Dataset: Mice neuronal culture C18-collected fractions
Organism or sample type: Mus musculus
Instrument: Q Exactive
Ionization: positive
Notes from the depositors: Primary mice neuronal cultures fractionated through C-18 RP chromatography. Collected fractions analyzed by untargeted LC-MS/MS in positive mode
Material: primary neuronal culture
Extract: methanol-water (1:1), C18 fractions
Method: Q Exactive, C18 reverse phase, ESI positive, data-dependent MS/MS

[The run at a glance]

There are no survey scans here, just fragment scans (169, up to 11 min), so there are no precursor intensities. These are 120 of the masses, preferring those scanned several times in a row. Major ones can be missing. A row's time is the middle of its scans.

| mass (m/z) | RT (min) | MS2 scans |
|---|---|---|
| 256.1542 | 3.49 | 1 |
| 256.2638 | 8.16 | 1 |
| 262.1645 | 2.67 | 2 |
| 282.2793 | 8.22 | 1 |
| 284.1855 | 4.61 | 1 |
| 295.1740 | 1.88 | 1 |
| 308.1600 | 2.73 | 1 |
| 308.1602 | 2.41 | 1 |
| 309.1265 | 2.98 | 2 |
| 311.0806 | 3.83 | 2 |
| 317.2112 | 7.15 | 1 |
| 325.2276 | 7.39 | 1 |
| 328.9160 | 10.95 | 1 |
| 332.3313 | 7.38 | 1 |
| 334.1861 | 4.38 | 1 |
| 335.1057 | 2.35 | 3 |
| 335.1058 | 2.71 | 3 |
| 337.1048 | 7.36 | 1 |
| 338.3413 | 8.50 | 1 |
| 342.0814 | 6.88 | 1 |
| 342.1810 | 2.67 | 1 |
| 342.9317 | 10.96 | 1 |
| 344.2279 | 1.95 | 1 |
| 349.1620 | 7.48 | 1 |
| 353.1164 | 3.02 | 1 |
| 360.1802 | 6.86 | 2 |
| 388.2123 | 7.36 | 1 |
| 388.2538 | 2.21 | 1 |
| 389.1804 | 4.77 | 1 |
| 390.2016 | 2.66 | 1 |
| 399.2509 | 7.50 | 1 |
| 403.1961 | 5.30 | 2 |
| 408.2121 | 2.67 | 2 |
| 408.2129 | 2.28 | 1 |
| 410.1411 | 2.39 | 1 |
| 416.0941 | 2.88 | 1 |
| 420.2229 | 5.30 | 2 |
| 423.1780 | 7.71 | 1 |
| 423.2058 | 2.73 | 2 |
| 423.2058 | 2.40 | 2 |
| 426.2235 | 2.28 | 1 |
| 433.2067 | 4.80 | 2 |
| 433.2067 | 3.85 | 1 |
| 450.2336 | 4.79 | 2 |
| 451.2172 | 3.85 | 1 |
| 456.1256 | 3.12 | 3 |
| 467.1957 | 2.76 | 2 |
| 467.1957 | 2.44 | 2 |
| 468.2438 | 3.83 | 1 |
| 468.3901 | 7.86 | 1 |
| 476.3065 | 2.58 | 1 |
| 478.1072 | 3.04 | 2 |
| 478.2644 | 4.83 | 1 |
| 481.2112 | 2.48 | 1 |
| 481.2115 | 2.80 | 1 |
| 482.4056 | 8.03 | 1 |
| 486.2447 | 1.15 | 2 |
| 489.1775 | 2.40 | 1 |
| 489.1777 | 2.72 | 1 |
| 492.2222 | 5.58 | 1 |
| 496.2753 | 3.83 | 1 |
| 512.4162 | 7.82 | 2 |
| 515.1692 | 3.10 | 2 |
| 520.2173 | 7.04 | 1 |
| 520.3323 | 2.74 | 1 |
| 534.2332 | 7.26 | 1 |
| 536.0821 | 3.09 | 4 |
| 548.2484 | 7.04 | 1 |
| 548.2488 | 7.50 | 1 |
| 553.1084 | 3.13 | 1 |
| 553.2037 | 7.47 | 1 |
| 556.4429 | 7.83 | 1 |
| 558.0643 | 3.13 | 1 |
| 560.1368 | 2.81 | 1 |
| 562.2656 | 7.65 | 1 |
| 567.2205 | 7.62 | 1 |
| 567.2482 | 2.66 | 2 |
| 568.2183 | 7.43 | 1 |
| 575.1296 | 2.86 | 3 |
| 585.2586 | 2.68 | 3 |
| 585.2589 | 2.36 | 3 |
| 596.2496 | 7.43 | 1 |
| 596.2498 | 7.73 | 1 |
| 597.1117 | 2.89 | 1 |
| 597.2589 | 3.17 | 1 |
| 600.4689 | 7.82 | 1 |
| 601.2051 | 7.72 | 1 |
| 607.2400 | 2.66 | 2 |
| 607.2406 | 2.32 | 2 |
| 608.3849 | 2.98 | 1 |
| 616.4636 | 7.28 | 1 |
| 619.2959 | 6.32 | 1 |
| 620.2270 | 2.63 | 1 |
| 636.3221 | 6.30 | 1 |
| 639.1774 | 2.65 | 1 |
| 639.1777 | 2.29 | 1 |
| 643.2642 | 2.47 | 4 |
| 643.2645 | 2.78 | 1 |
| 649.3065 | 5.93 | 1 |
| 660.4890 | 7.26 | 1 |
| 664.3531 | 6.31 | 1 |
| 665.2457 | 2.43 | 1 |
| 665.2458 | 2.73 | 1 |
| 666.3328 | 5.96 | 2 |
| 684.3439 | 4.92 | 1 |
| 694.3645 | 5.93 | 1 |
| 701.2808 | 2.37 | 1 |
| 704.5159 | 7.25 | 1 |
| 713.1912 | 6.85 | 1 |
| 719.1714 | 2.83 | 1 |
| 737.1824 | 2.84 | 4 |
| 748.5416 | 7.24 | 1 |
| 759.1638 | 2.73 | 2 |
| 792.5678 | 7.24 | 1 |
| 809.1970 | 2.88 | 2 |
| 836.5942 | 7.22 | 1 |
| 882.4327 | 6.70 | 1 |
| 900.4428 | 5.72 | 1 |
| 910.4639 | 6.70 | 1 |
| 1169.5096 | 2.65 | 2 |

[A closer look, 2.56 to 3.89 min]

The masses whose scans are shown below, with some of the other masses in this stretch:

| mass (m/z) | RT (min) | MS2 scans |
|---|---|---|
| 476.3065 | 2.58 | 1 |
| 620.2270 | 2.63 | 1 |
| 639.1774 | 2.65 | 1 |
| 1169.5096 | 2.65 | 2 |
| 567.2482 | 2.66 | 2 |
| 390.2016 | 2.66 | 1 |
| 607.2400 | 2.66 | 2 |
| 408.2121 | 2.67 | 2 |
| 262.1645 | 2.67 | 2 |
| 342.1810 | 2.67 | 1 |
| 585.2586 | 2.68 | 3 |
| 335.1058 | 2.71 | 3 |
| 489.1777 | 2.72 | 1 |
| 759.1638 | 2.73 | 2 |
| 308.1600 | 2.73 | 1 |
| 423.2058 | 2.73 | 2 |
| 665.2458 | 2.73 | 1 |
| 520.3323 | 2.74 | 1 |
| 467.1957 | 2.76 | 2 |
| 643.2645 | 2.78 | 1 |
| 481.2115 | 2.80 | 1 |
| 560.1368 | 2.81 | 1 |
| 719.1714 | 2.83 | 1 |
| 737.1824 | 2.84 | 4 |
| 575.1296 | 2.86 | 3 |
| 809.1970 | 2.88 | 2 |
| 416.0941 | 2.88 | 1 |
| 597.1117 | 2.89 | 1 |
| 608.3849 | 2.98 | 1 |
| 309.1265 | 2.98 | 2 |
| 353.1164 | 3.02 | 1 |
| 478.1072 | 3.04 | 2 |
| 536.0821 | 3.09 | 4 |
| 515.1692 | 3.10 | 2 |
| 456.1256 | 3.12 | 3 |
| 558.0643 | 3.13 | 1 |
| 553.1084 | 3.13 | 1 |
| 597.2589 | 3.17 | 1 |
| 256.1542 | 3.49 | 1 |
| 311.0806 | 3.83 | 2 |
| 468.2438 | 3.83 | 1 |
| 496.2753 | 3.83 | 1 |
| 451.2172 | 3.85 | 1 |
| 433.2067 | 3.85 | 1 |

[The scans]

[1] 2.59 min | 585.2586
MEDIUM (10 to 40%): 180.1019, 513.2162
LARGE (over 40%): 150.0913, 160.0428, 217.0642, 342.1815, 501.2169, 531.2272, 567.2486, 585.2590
C26H41N4O9S+; most likely C26H40N4O9S as [M+H]+. No structure assigned. Estimated probability 0.86.
Annotated peaks: m/z 585.2590 C26H41N4O9S+ precursor | m/z 567.2486 C26H39N4O8S+ (H2O lost) | m/z 531.2272 C26H35N4O6S+ (3 H2O lost) | m/z 342.1815 C19H24N3O3+ | m/z 180.1019 C10H14NO2+ | m/z 160.0428 C6H10NO2S+ | m/z 150.0913 C9H12NO+
Chance of each structure for C26H40N4O9S [M+H]+: CC1(C)SC(C(NC(=O)Cc2ccccc2)C(=O)NCCCCNCC(=O)C(O)C(O)C(O)CO)NC1C(=O)O (in silico) (0.17) | something else (0.83)

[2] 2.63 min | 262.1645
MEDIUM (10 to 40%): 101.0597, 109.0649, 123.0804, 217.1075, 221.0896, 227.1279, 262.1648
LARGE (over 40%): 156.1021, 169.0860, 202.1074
Best ion formula, uncertain: C12H24NO5+. Estimated probability 0.64.
Annotated peaks: m/z 262.1648 C12H24NO5+ precursor | m/z 227.1279 C12H19O4+ (H2O + NH3 lost) | m/z 217.1075 C10H17O5+ (C2H7N lost) | m/z 202.1074 C9H16NO4+ (C3H8O lost) | m/z 169.0860 C9H13O3+ | m/z 156.1021 C8H14NO2+ | m/z 123.0804 C8H11O+ | m/z 109.0649 C7H9O+ | m/z 101.0597 C5H9O2+

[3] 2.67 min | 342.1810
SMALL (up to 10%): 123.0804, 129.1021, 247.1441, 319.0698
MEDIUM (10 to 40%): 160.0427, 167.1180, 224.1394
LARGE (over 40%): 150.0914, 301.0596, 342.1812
By mass alone: 167.1180 C9H15N2O+, 150.0914 C9H12NO+, 129.1021 C6H13N2O+, 123.0804 C8H11O+. No confident formula. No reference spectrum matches.

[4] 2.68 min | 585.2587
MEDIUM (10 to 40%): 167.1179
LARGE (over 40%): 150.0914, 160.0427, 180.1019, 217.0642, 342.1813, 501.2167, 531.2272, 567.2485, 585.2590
C26H41N4O9S+; most likely C26H40N4O9S as [M+H]+. No structure assigned. Estimated probability 0.86.
Annotated peaks: m/z 585.2590 C26H41N4O9S+ precursor | m/z 567.2485 C26H39N4O8S+ (H2O lost) | m/z 531.2272 C26H35N4O6S+ (3 H2O lost) | m/z 342.1813 C19H24N3O3+ | m/z 180.1019 C10H14NO2+ | m/z 167.1179 C9H15N2O+ | m/z 160.0427 C6H10NO2S+ | m/z 150.0914 C9H12NO+
Chance of each structure for C26H40N4O9S [M+H]+: CC1(C)SC(C(NC(=O)Cc2ccccc2)C(=O)NCCCCNCC(=O)C(O)C(O)C(O)CO)NC1C(=O)O (in silico) (0.17) | something else (0.83)

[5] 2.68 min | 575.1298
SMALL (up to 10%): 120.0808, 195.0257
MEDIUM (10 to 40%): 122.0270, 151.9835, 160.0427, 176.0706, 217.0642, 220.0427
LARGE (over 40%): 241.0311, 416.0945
Likely CC1(C)SC(C(NC(=O)Cc2ccccc2)C(=O)NC(CSSCC(N)C(=O)O)C(=O)O)NC1C(=O)O or a close isomer (C22H30N4O8S3, [M+H]+). Estimated probability 0.73. Class: Carboxylic acids and derivatives.
Annotated peaks: m/z 416.0945 C16H22N3O6S2+ | m/z 220.0427 C11H10NO2S+ | m/z 176.0706 C10H10NO2+ | m/z 160.0427 C6H10NO2S+ | m/z 122.0270 C3H8NO2S+ | m/z 120.0808 C8H10N+

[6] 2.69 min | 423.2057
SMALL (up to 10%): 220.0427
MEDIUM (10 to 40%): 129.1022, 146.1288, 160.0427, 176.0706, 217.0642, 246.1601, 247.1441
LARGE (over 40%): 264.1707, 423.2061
C20H31N4O4S+; most likely C20H30N4O4S as [M+H]+. No structure assigned. Estimated probability 0.92. Class: Carboxylic acids and derivatives.
Annotated peaks: m/z 423.2061 C20H31N4O4S+ precursor | m/z 264.1707 C14H22N3O2+ | m/z 247.1441 C14H19N2O2+ | m/z 246.1601 C14H20N3O+ | m/z 220.0427 C11H10NO2S+ | m/z 176.0706 C10H10NO2+ | m/z 160.0427 C6H10NO2S+ | m/z 146.1288 C6H16N3O+ | m/z 129.1022 C6H13N2O+
Chance of each structure for C20H30N4O4S [M+H]+: CC1(C)SC(C(NC(=O)Cc2ccccc2)C(=O)NCCCCN)NC1C(=O)O (in silico) (0.19) | ampicilloyl-butylamine, CCCCNC(=O)C(NC(=O)C(N)c1ccccc1)C1NC(C(=O)O)C(C)(C)S1 (0.08) | something else (0.73)

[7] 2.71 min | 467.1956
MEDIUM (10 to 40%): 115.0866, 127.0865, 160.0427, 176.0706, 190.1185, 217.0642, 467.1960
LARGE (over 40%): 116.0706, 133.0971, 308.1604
C21H31N4O6S+; most likely C21H30N4O6S as [M+H]+. No structure assigned. Estimated probability 0.93. Class: Carboxylic acids and derivatives.
Annotated peaks: m/z 467.1960 C21H31N4O6S+ precursor | m/z 308.1604 C15H22N3O4+ | m/z 190.1185 C7H16N3O3+ | m/z 176.0706 C10H10NO2+ | m/z 160.0427 C6H10NO2S+ | m/z 133.0971 C5H13N2O2+ | m/z 127.0865 C6H11N2O+ | m/z 116.0706 C5H10NO2+ | m/z 115.0866 C5H11N2O+
Chance of each structure for C21H30N4O6S [M+H]+: CC1(C)SC(C(NC(=O)Cc2ccccc2)C(=O)NCCCC(N)C(=O)O)NC1C(=O)O (in silico) (0.22) | something else (0.78)

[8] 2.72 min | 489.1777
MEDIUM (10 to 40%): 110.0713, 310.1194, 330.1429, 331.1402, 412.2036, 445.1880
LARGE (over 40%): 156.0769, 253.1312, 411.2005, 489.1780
Elutes with scan 7, and the two masses fit one molecule, C21H30N4O6S, as [M+H]+ there and [M+Na]+ here. The ion is then C21H30N4NaO6S+.
Annotated peaks: m/z 489.1780 C21H30N4NaO6S+ precursor | m/z 445.1880 C20H30N4NaO4S+ (CO2 lost) | m/z 411.2005 C20H28N4NaO4+ (CH2O2S lost) | m/z 330.1429 C15H21N3NaO4+ | m/z 253.1312 C14H18N2NaO+ | m/z 156.0769 C6H10N3O2+ | m/z 110.0713 C5H8N3+

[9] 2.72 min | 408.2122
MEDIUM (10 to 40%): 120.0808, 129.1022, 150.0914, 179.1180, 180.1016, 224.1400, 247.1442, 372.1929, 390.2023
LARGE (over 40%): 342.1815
Best ion formula, uncertain: C20H30N3O6+. Another ion of the same compound would help confirm this. Estimated probability 0.53.
Annotated peaks: m/z 390.2023 C20H28N3O5+ (H2O lost) | m/z 372.1929 C20H26N3O4+ (2 H2O lost) | m/z 342.1815 C19H24N3O3+ | m/z 247.1442 C14H19N2O2+ | m/z 224.1400 C11H18N3O2+ | m/z 180.1016 C10H14NO2+ | m/z 179.1180 C10H15N2O+ | m/z 150.0914 C9H12NO+ | m/z 129.1022 C6H13N2O+ | m/z 120.0808 C8H10N+

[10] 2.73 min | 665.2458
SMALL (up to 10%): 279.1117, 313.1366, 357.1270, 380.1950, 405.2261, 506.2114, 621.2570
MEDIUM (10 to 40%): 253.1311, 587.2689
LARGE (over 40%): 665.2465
Precursor loses CO2 to 621.2570. No confident formula. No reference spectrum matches.

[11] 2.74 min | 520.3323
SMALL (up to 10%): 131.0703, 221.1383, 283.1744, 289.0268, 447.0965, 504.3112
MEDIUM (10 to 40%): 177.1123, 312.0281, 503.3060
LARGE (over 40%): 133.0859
Likely undecaethylene glycol, OCCOCCOCCOCCOCCOCCOCCOCCOCCOCCOCCO (C22H46O12, [M+NH4]+). Estimated probability 0.83. Class: Organooxygen compounds.
Annotated peaks: m/z 503.3060 C22H47O12+ (NH3 lost) | m/z 283.1744 C12H27O7+ from *OCCOCCOCCOCCOCCOCCO | m/z 221.1383 C10H21O5+ from *CCOCCOCCOCCOCCO | m/z 177.1123 C8H17O4+ from *CCOCCOCCOCCO | m/z 133.0859 C6H13O3+ from *CCOCCOCCO | m/z 131.0703 C6H11O3+
Chance of each structure for C22H46O12 [M+NH4]+: undecaethylene glycol, OCCOCCOCCOCCOCCOCCOCCOCCOCCOCCOCCO (0.83) | something else (0.17)

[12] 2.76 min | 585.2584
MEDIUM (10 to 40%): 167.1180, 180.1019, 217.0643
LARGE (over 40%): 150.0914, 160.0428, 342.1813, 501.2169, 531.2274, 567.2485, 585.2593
C26H41N4O9S+; most likely C26H40N4O9S as [M+H]+. No structure assigned. Estimated probability 0.86.
Annotated peaks: m/z 585.2593 C26H41N4O9S+ precursor | m/z 567.2485 C26H39N4O8S+ (H2O lost) | m/z 531.2274 C26H35N4O6S+ (3 H2O lost) | m/z 342.1813 C19H24N3O3+ | m/z 180.1019 C10H14NO2+ | m/z 167.1180 C9H15N2O+ | m/z 160.0428 C6H10NO2S+ | m/z 150.0914 C9H12NO+
Chance of each structure for C26H40N4O9S [M+H]+: CC1(C)SC(C(NC(=O)Cc2ccccc2)C(=O)NCCCCNCC(=O)C(O)C(O)C(O)CO)NC1C(=O)O (in silico) (0.17) | something else (0.83)

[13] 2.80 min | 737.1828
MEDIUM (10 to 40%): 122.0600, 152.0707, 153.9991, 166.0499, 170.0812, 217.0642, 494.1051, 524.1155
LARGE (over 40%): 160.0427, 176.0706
By mass alone: 170.0812 C8H12NO3+, 152.0707 C8H10NO2+, 122.0600 C7H8NO+. No confident formula. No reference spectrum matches.

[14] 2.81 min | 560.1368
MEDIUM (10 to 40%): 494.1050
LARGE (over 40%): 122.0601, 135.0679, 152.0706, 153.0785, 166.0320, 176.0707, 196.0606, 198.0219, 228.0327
Formula candidates: C30H26NO8S+, score 0.52. Top candidate: [M+H]+ of C30H25NO8S. Assuming C30H26NO8S+: assigned ions: 494.1050 C29H20NO5S+, 228.0327 C9H10NO4S+, 198.0219 C8H8NO3S+, 196.0606 C9H10NO4+, 176.0707 C10H10NO2+, 166.0320 C8H8NOS+, 152.0706 C8H10NO2+, 122.0601 C7H8NO+. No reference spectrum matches.

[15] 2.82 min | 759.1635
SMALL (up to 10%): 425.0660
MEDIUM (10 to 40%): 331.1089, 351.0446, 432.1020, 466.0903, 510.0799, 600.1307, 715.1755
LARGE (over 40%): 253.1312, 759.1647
Precursor loses CO2 to 715.1755. No confident formula. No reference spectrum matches.

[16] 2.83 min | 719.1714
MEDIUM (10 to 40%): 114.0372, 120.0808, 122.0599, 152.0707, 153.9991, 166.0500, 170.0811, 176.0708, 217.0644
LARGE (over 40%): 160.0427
By mass alone: 170.0811 C8H12NO3+, 152.0707 C8H10NO2+, 122.0599 C7H8NO+, 120.0808 C8H10N+. No confident formula. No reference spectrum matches.

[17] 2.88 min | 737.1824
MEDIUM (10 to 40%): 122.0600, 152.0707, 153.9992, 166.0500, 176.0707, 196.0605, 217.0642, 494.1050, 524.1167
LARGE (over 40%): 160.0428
By mass alone: 152.0707 C8H10NO2+, 122.0600 C7H8NO+. No confident formula. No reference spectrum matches.

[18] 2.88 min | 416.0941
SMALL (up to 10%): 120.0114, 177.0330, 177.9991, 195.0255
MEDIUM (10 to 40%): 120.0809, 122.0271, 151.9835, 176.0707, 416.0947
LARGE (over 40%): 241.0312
C16H22N3O6S2+; most likely C16H21N3O6S2 as [M+H]+. No structure assigned. Estimated probability 0.98. Class: Carboxylic acids and derivatives.
Annotated peaks: m/z 416.0947 C16H22N3O6S2+ precursor | m/z 177.9991 C5H8NO2S2+ | m/z 176.0707 C10H10NO2+ | m/z 151.9835 C3H6NO2S2+ | m/z 122.0271 C3H8NO2S+ | m/z 120.0809 C8H10N+ | m/z 120.0114 C3H6NO2S+
Chance of each structure for C16H21N3O6S2 [M+H]+: NC(CSSCC(NC(=O)CNC(=O)Cc1ccccc1)C(=O)O)C(=O)O (in silico) (0.22) | something else (0.78)

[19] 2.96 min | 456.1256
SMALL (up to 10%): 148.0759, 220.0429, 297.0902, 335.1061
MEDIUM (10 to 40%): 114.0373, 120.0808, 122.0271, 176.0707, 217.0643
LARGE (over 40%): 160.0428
Tentatively benzylpenicilloyl-cysteine, CC1(C)SC(C(NC(=O)Cc2ccccc2)C(=O)NC(CS)C(=O)O)NC1C(=O)O or a related isomer (C19H25N3O6S2, [M+H]+). Estimated probability 0.61.
Annotated peaks: m/z 335.1061 C16H19N2O4S+ | m/z 297.0902 C13H17N2O4S+ | m/z 220.0429 C11H10NO2S+ | m/z 176.0707 C10H10NO2+ | m/z 160.0428 C6H10NO2S+ | m/z 148.0759 C9H10NO+ | m/z 122.0271 C3H8NO2S+ | m/z 120.0808 C8H10N+ | m/z 114.0373 C5H8NS+

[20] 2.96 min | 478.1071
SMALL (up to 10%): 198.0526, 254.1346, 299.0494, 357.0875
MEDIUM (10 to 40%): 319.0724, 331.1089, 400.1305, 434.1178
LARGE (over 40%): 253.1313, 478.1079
Elutes with scan 19, and together they fit one molecule, C19H25N3O6S2, as [M+H]+ there and [M+Na]+ here. Tentatively benzylpenicilloyl-cysteine, CC1(C)SC(C(NC(=O)Cc2ccccc2)C(=O)NC(CS)C(=O)O)NC1C(=O)O or a related isomer (C19H25N3O6S2, [M+Na]+). Estimated probability 0.51. Class: Carboxylic acids and derivatives.
Annotated peaks: m/z 478.1079 C19H25N3NaO6S2+ precursor | m/z 434.1178 C18H25N3NaO4S2+ (CO2 lost) | m/z 400.1305 C18H23N3NaO4S+ (CH2O2S lost) | m/z 357.0875 C16H18N2NaO4S+ | m/z 331.1089 C15H20N2NaO3S+ | m/z 319.0724 C13H16N2NaO4S+ | m/z 253.1313 C14H18N2NaO+ | m/z 198.0526 C10H9NNaO2+
Chance of each structure for C19H25N3O6S2 [M+Na]+: benzylpenicilloyl-cysteine, CC1(C)SC(C(NC(=O)Cc2ccccc2)C(=O)NC(CS)C(=O)O)NC1C(=O)O (0.35) | something else (0.65)

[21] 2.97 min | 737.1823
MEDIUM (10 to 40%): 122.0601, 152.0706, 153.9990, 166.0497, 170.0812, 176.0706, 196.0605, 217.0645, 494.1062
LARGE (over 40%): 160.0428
By mass alone: 170.0812 C8H12NO3+, 152.0706 C8H10NO2+, 122.0601 C7H8NO+. No confident formula. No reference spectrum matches.

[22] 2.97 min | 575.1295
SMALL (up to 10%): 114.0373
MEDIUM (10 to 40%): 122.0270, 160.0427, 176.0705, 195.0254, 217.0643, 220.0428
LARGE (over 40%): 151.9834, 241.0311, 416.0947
Likely CC1(C)SC(C(NC(=O)Cc2ccccc2)C(=O)NC(CSSCC(N)C(=O)O)C(=O)O)NC1C(=O)O or a close isomer (C22H30N4O8S3, [M+H]+). Estimated probability 0.73. Class: Carboxylic acids and derivatives.
Annotated peaks: m/z 416.0947 C16H22N3O6S2+ | m/z 220.0428 C11H10NO2S+ | m/z 176.0705 C10H10NO2+ | m/z 160.0427 C6H10NO2S+ | m/z 122.0270 C3H8NO2S+ | m/z 114.0373 C5H8NS+

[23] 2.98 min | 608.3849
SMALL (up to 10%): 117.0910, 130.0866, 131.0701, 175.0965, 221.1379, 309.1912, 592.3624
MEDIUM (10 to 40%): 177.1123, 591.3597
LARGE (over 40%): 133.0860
HO-PEG13-OH, OCCOCCOCCOCCOCCOCCOCCOCCOCCOCCOCCOCCOCCO; C26H54O14, [M+NH4]+. No standard was run. Estimated probability 0.91. Class: Organooxygen compounds.
Annotated peaks: m/z 591.3597 C26H55O14+ (NH3 lost) | m/z 221.1379 C10H21O5+ from *CCOCCOCCOCCOCCO | m/z 177.1123 C8H17O4+ from *CCOCCOCCOCCO | m/z 175.0965 C8H15O4+ | m/z 133.0860 C6H13O3+ from *CCOCCOCCO | m/z 131.0701 C6H11O3+
Chance of each structure for C26H54O14 [M+NH4]+: HO-PEG13-OH, OCCOCCOCCOCCOCCOCCOCCOCCOCCOCCOCCOCCOCCO (0.91) | something else (0.09)

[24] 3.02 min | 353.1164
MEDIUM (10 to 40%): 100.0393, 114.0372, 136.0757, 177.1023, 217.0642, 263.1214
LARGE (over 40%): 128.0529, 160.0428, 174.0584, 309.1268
C16H21N2O5S+; most likely C16H20N2O5S as [M+H]+. No structure assigned. Estimated probability 0.98. Class: Carboxylic acids and derivatives.
Annotated peaks: m/z 309.1268 C15H21N2O3S+ (CO2 lost) | m/z 263.1214 C14H19N2OS+ (C2H2O4 lost) | m/z 217.0642 C8H13N2O3S+ | m/z 177.1023 C10H13N2O+ | m/z 174.0584 C7H12NO2S+ | m/z 160.0428 C6H10NO2S+ | m/z 136.0757 C8H10NO+ | m/z 128.0529 C6H10NS+ | m/z 114.0372 C5H8NS+ | m/z 100.0393 C4H6NO2+
Chance of each structure for C16H20N2O5S [M+H]+: Benzylpenicilloic acid, CC1(C)SC(C(NC(=O)Cc2ccccc2)C(=O)O)NC1C(=O)O (0.62) | CC1(C)C(C(=O)O)N2C(=O)C(NC(=O)Cc3ccccc3)C2[SH]1O (0.07) | something else (0.31)

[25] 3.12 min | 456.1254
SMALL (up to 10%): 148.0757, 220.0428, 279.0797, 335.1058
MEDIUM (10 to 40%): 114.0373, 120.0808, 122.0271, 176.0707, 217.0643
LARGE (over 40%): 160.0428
Tentatively benzylpenicilloyl-cysteine, CC1(C)SC(C(NC(=O)Cc2ccccc2)C(=O)NC(CS)C(=O)O)NC1C(=O)O or a related isomer (C19H25N3O6S2, [M+H]+). Estimated probability 0.61.
Annotated peaks: m/z 335.1058 C16H19N2O4S+ | m/z 279.0797 C13H15N2O3S+ | m/z 220.0428 C11H10NO2S+ | m/z 176.0707 C10H10NO2+ | m/z 160.0428 C6H10NO2S+ | m/z 148.0757 C9H10NO+ | m/z 122.0271 C3H8NO2S+ | m/z 120.0808 C8H10N+ | m/z 114.0373 C5H8NS+

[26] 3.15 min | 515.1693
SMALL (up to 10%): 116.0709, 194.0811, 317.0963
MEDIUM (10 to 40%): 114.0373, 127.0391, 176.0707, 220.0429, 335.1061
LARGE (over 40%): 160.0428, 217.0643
Precursor loses C6H12O6 to 335.1061. By mass alone: 127.0391 C6H7O3+, 116.0709 C5H10NO2+. Formula candidates: C22H31N2O10S+, score 0.22. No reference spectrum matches.

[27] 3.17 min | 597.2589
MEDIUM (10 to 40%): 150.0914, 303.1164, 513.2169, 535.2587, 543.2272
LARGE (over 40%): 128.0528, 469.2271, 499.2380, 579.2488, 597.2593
Precursor loses H2O to 579.2488, 3 H2O to 543.2272. By mass alone: 150.0914 C9H12NO+. No confident formula. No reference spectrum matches.

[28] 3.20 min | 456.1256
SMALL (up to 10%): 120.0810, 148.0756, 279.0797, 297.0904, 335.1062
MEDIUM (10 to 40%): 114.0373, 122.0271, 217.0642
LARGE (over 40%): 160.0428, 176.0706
Tentatively benzylpenicilloyl-cysteine, CC1(C)SC(C(NC(=O)Cc2ccccc2)C(=O)NC(CS)C(=O)O)NC1C(=O)O or a related isomer (C19H25N3O6S2, [M+H]+). Estimated probability 0.61. Class: Carboxylic acids and derivatives.
Annotated peaks: m/z 335.1062 C16H19N2O4S+ | m/z 297.0904 C13H17N2O4S+ | m/z 279.0797 C13H15N2O3S+ | m/z 176.0706 C10H10NO2+ | m/z 160.0428 C6H10NO2S+ | m/z 148.0756 C9H10NO+ | m/z 122.0271 C3H8NO2S+ | m/z 120.0810 C8H10N+ | m/z 114.0373 C5H8NS+

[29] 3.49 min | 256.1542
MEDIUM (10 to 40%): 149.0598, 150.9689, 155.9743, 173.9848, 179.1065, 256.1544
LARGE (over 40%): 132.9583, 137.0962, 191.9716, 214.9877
Best ion formula, uncertain: C13H22NO4+. The call may need more than this one scan. Much of the strong signal is not assigned to this ion.

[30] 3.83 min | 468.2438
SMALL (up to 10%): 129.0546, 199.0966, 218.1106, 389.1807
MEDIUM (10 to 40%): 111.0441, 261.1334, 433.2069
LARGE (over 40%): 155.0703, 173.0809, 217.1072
C20H38NO11+; most likely C20H34O11 as [M+NH4]+. No structure assigned. Estimated probability 0.97.
Annotated peaks: m/z 433.2069 C20H33O10+ (H2O + NH3 lost) | m/z 389.1807 C18H29O9+ | m/z 261.1334 C12H21O6+ | m/z 217.1072 C10H17O5+ | m/z 199.0966 C10H15O4+ | m/z 173.0809 C8H13O4+ | m/z 155.0703 C8H11O3+ | m/z 129.0546 C6H9O3+ | m/z 111.0441 C6H7O2+
Chance of each structure for C20H34O11 [M+NH4]+: O=C(O)CCCCC(=O)OCCOCCOCCOCCOC(=O)CCCCC(=O)O (0.07) | O=C(CCCCC(=O)OCCOCCOC(=O)CCCCC(=O)OCCO)OCCO (in silico) (0.05) | something else (0.88)

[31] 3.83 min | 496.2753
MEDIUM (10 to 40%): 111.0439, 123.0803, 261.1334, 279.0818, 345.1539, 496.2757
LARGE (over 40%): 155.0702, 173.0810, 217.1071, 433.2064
C22H42NO11+; most likely C22H38O11 as [M+NH4]+. No structure assigned. Estimated probability 0.80.
Annotated peaks: m/z 496.2757 C22H42NO11+ precursor | m/z 433.2064 C20H33O10+ | m/z 261.1334 C12H21O6+ | m/z 217.1071 C10H17O5+ | m/z 173.0810 C8H13O4+ | m/z 155.0702 C8H11O3+ | m/z 123.0803 C8H11O+ | m/z 111.0439 C6H7O2+

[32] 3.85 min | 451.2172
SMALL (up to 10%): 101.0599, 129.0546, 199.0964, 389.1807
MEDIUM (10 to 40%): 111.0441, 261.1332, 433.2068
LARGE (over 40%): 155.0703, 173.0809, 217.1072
Comes out with scan 30, and together they fit one molecule, C20H34O11, as [M+NH4]+ there and [M+H]+ here. So this ion is probably C20H35O11+.
Annotated peaks: m/z 433.2068 C20H33O10+ (H2O lost) | m/z 389.1807 C18H29O9+ (C2H6O2 lost) | m/z 261.1332 C12H21O6+ | m/z 217.1072 C10H17O5+ | m/z 199.0964 C10H15O4+ | m/z 173.0809 C8H13O4+ | m/z 155.0703 C8H11O3+ | m/z 129.0546 C6H9O3+ | m/z 111.0441 C6H7O2+ | m/z 101.0599 C5H9O2+
Chance of each structure for C20H34O11 [M+H]+: O=C(O)CCCCC(=O)OCCOCCOC(=O)CCCCC(=O)OCCOCCO (in silico) (0.08) | O=C(CCCCC(=O)OCCOCCOC(=O)CCCCC(=O)OCCO)OCCO (in silico) (0.06) | something else (0.86)

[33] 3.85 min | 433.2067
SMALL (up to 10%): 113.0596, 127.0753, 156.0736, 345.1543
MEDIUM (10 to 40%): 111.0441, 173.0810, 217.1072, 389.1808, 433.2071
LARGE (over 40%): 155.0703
Comes out with scan 30, and together they fit one molecule, C20H34O11, as [M+NH4]+ there and [M+H-H2O]+ here. Without that clue: Tentatively 1,4,7,14,17,20-hexaoxacyclohexacosane-8,13,21,26-tetrone, O=C1CCCCC(=O)OCCOCCOC(=O)CCCCC(=O)OCCOCCO1 or a related isomer (C20H32O10, [M+H]+). Estimated probability 0.52.
Annotated peaks: m/z 433.2071 C20H33O10+ precursor | m/z 389.1808 C18H29O9+ (C2H4O lost) | m/z 217.1072 C10H17O5+ | m/z 173.0810 C8H13O4+ | m/z 155.0703 C8H11O3+ | m/z 127.0753 C7H11O2+ | m/z 111.0441 C6H7O2+
Chance of each structure for C20H32O10 [M+H]+: 1,4,7,14,17,20-hexaoxacyclohexacosane-8,13,21,26-tetrone, O=C1CCCCC(=O)OCCOCCOC(=O)CCCCC(=O)OCCOCCO1 (0.39) | something else (0.61)

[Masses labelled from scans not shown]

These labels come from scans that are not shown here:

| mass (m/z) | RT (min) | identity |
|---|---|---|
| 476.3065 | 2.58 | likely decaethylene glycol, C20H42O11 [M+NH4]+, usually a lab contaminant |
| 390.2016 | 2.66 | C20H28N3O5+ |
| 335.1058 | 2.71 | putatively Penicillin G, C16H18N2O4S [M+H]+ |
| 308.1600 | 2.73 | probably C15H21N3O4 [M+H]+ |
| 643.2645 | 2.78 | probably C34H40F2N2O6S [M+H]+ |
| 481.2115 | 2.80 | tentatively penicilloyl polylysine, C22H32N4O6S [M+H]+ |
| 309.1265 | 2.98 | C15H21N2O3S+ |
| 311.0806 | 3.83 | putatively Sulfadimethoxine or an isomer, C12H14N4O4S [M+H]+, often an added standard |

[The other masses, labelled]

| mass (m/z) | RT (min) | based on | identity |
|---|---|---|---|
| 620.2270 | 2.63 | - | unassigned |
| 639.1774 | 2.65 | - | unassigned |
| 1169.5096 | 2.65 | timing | probably [2M+H]+ of the molecule that gives 585.2586 (C26H40N4O9S) |
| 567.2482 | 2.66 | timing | probably [M+H-H2O]+ of the molecule that gives 585.2586 (C26H40N4O9S) |
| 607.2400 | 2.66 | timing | probably [M+Na]+ of the molecule that gives 585.2586 (C26H40N4O9S) |
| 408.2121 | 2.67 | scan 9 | tentatively C20H30N3O6+ |
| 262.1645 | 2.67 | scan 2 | tentatively C12H24NO5+ |
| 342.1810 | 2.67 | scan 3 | unassigned |
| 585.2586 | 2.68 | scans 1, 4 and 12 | probably C26H40N4O9S [M+H]+ |
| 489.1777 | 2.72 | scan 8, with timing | probably [M+Na]+ of the molecule that gives 467.1957 (C21H30N4O6S) |
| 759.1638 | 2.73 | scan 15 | unassigned |
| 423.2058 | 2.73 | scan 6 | probably C20H30N4O4S [M+H]+ |
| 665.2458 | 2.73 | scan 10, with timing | probably [M+Na]+ of the molecule that gives 643.2645 (C34H40F2N2O6S) |
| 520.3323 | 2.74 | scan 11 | likely undecaethylene glycol, C22H46O12 [M+NH4]+, usually a lab contaminant |
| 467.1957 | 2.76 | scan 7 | probably C21H30N4O6S [M+H]+ |
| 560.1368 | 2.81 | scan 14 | unassigned |
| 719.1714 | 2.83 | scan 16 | unassigned |
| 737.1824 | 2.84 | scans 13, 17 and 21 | unassigned |
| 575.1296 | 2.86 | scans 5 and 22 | likely CC1(C)SC(C(NC(=O)Cc2ccccc2)C(=O)NC(CSSCC(N)C(=O)O)C(=O)O)NC1C(=O)O or an isomer, C22H30N4O8S3 [M+H]+ |
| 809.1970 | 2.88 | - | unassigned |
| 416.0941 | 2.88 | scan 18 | probably C16H21N3O6S2 [M+H]+ |
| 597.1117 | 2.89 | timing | probably [M+Na]+ of the molecule that gives 575.1296 (C22H30N4O8S3) |
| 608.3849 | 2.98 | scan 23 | HO-PEG13-OH, C26H54O14 [M+NH4]+, usually a lab contaminant |
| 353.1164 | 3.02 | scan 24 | probably C16H20N2O5S [M+H]+ |
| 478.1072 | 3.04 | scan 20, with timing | probably [M+Na]+ of the molecule that gives 456.1256 (tentatively benzylpenicilloyl-cysteine or an isomer) |
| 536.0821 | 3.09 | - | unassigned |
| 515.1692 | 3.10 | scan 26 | unassigned |
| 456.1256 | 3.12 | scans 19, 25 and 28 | tentatively benzylpenicilloyl-cysteine or an isomer, C19H25N3O6S2 [M+H]+ |
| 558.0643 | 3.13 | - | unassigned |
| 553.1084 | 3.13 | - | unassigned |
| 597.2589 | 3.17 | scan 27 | unassigned |
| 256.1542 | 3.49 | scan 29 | tentatively C13H22NO4+ (the spectrum may be mixed) |
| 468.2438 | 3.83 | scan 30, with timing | probably [M+NH4]+ of the molecule that gives 451.2172 (C20H34O11) |
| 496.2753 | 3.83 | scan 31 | probably C22H38O11 [M+NH4]+ |
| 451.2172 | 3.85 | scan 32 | probably C20H34O11 [M+H]+ |
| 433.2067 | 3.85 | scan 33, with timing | tentatively 1,4,7,14,17,20-hexaoxacyclohexacosane-8,13,21,26-tetrone or an isomer, C20H32O10 [M+H]+, usually a lab contaminant, though it may just be [M+H-H2O]+ of the molecule that gives 451.2172 (C20H34O11) |

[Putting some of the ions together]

- At 2.68 min, 4 masses probably come from one molecule, C26H40N4O9S: 585.2586 [M+H]+, 607.2400 [M+Na]+, 567.2482 [M+H-H2O]+ and 1169.5096 [2M+H]+.
- At 2.76 min, 2 masses probably come from one molecule, C21H30N4O6S: 467.1957 [M+H]+ and 489.1777 [M+Na]+.
- At 2.78 min, 2 masses probably come from one molecule, C34H40F2N2O6S: 643.2645 [M+H]+ and 665.2458 [M+Na]+.
- At 2.86 min, 2 masses probably come from one molecule, likely CC1(C)SC(C(NC(=O)Cc2ccccc2)C(=O)NC(CSSCC(N)C(=O)O)C(=O)O)NC1C(=O)O or an isomer (C22H30N4O8S3): 575.1296 [M+H]+ and 597.1117 [M+Na]+.
- At 3.12 min, 2 masses probably come from one molecule, tentatively benzylpenicilloyl-cysteine or an isomer (C19H25N3O6S2): 456.1256 [M+H]+ and 478.1072 [M+Na]+.
- At 3.85 min, 2 masses probably come from one molecule, C20H34O11: 451.2172 [M+H]+ and 468.2438 [M+NH4]+.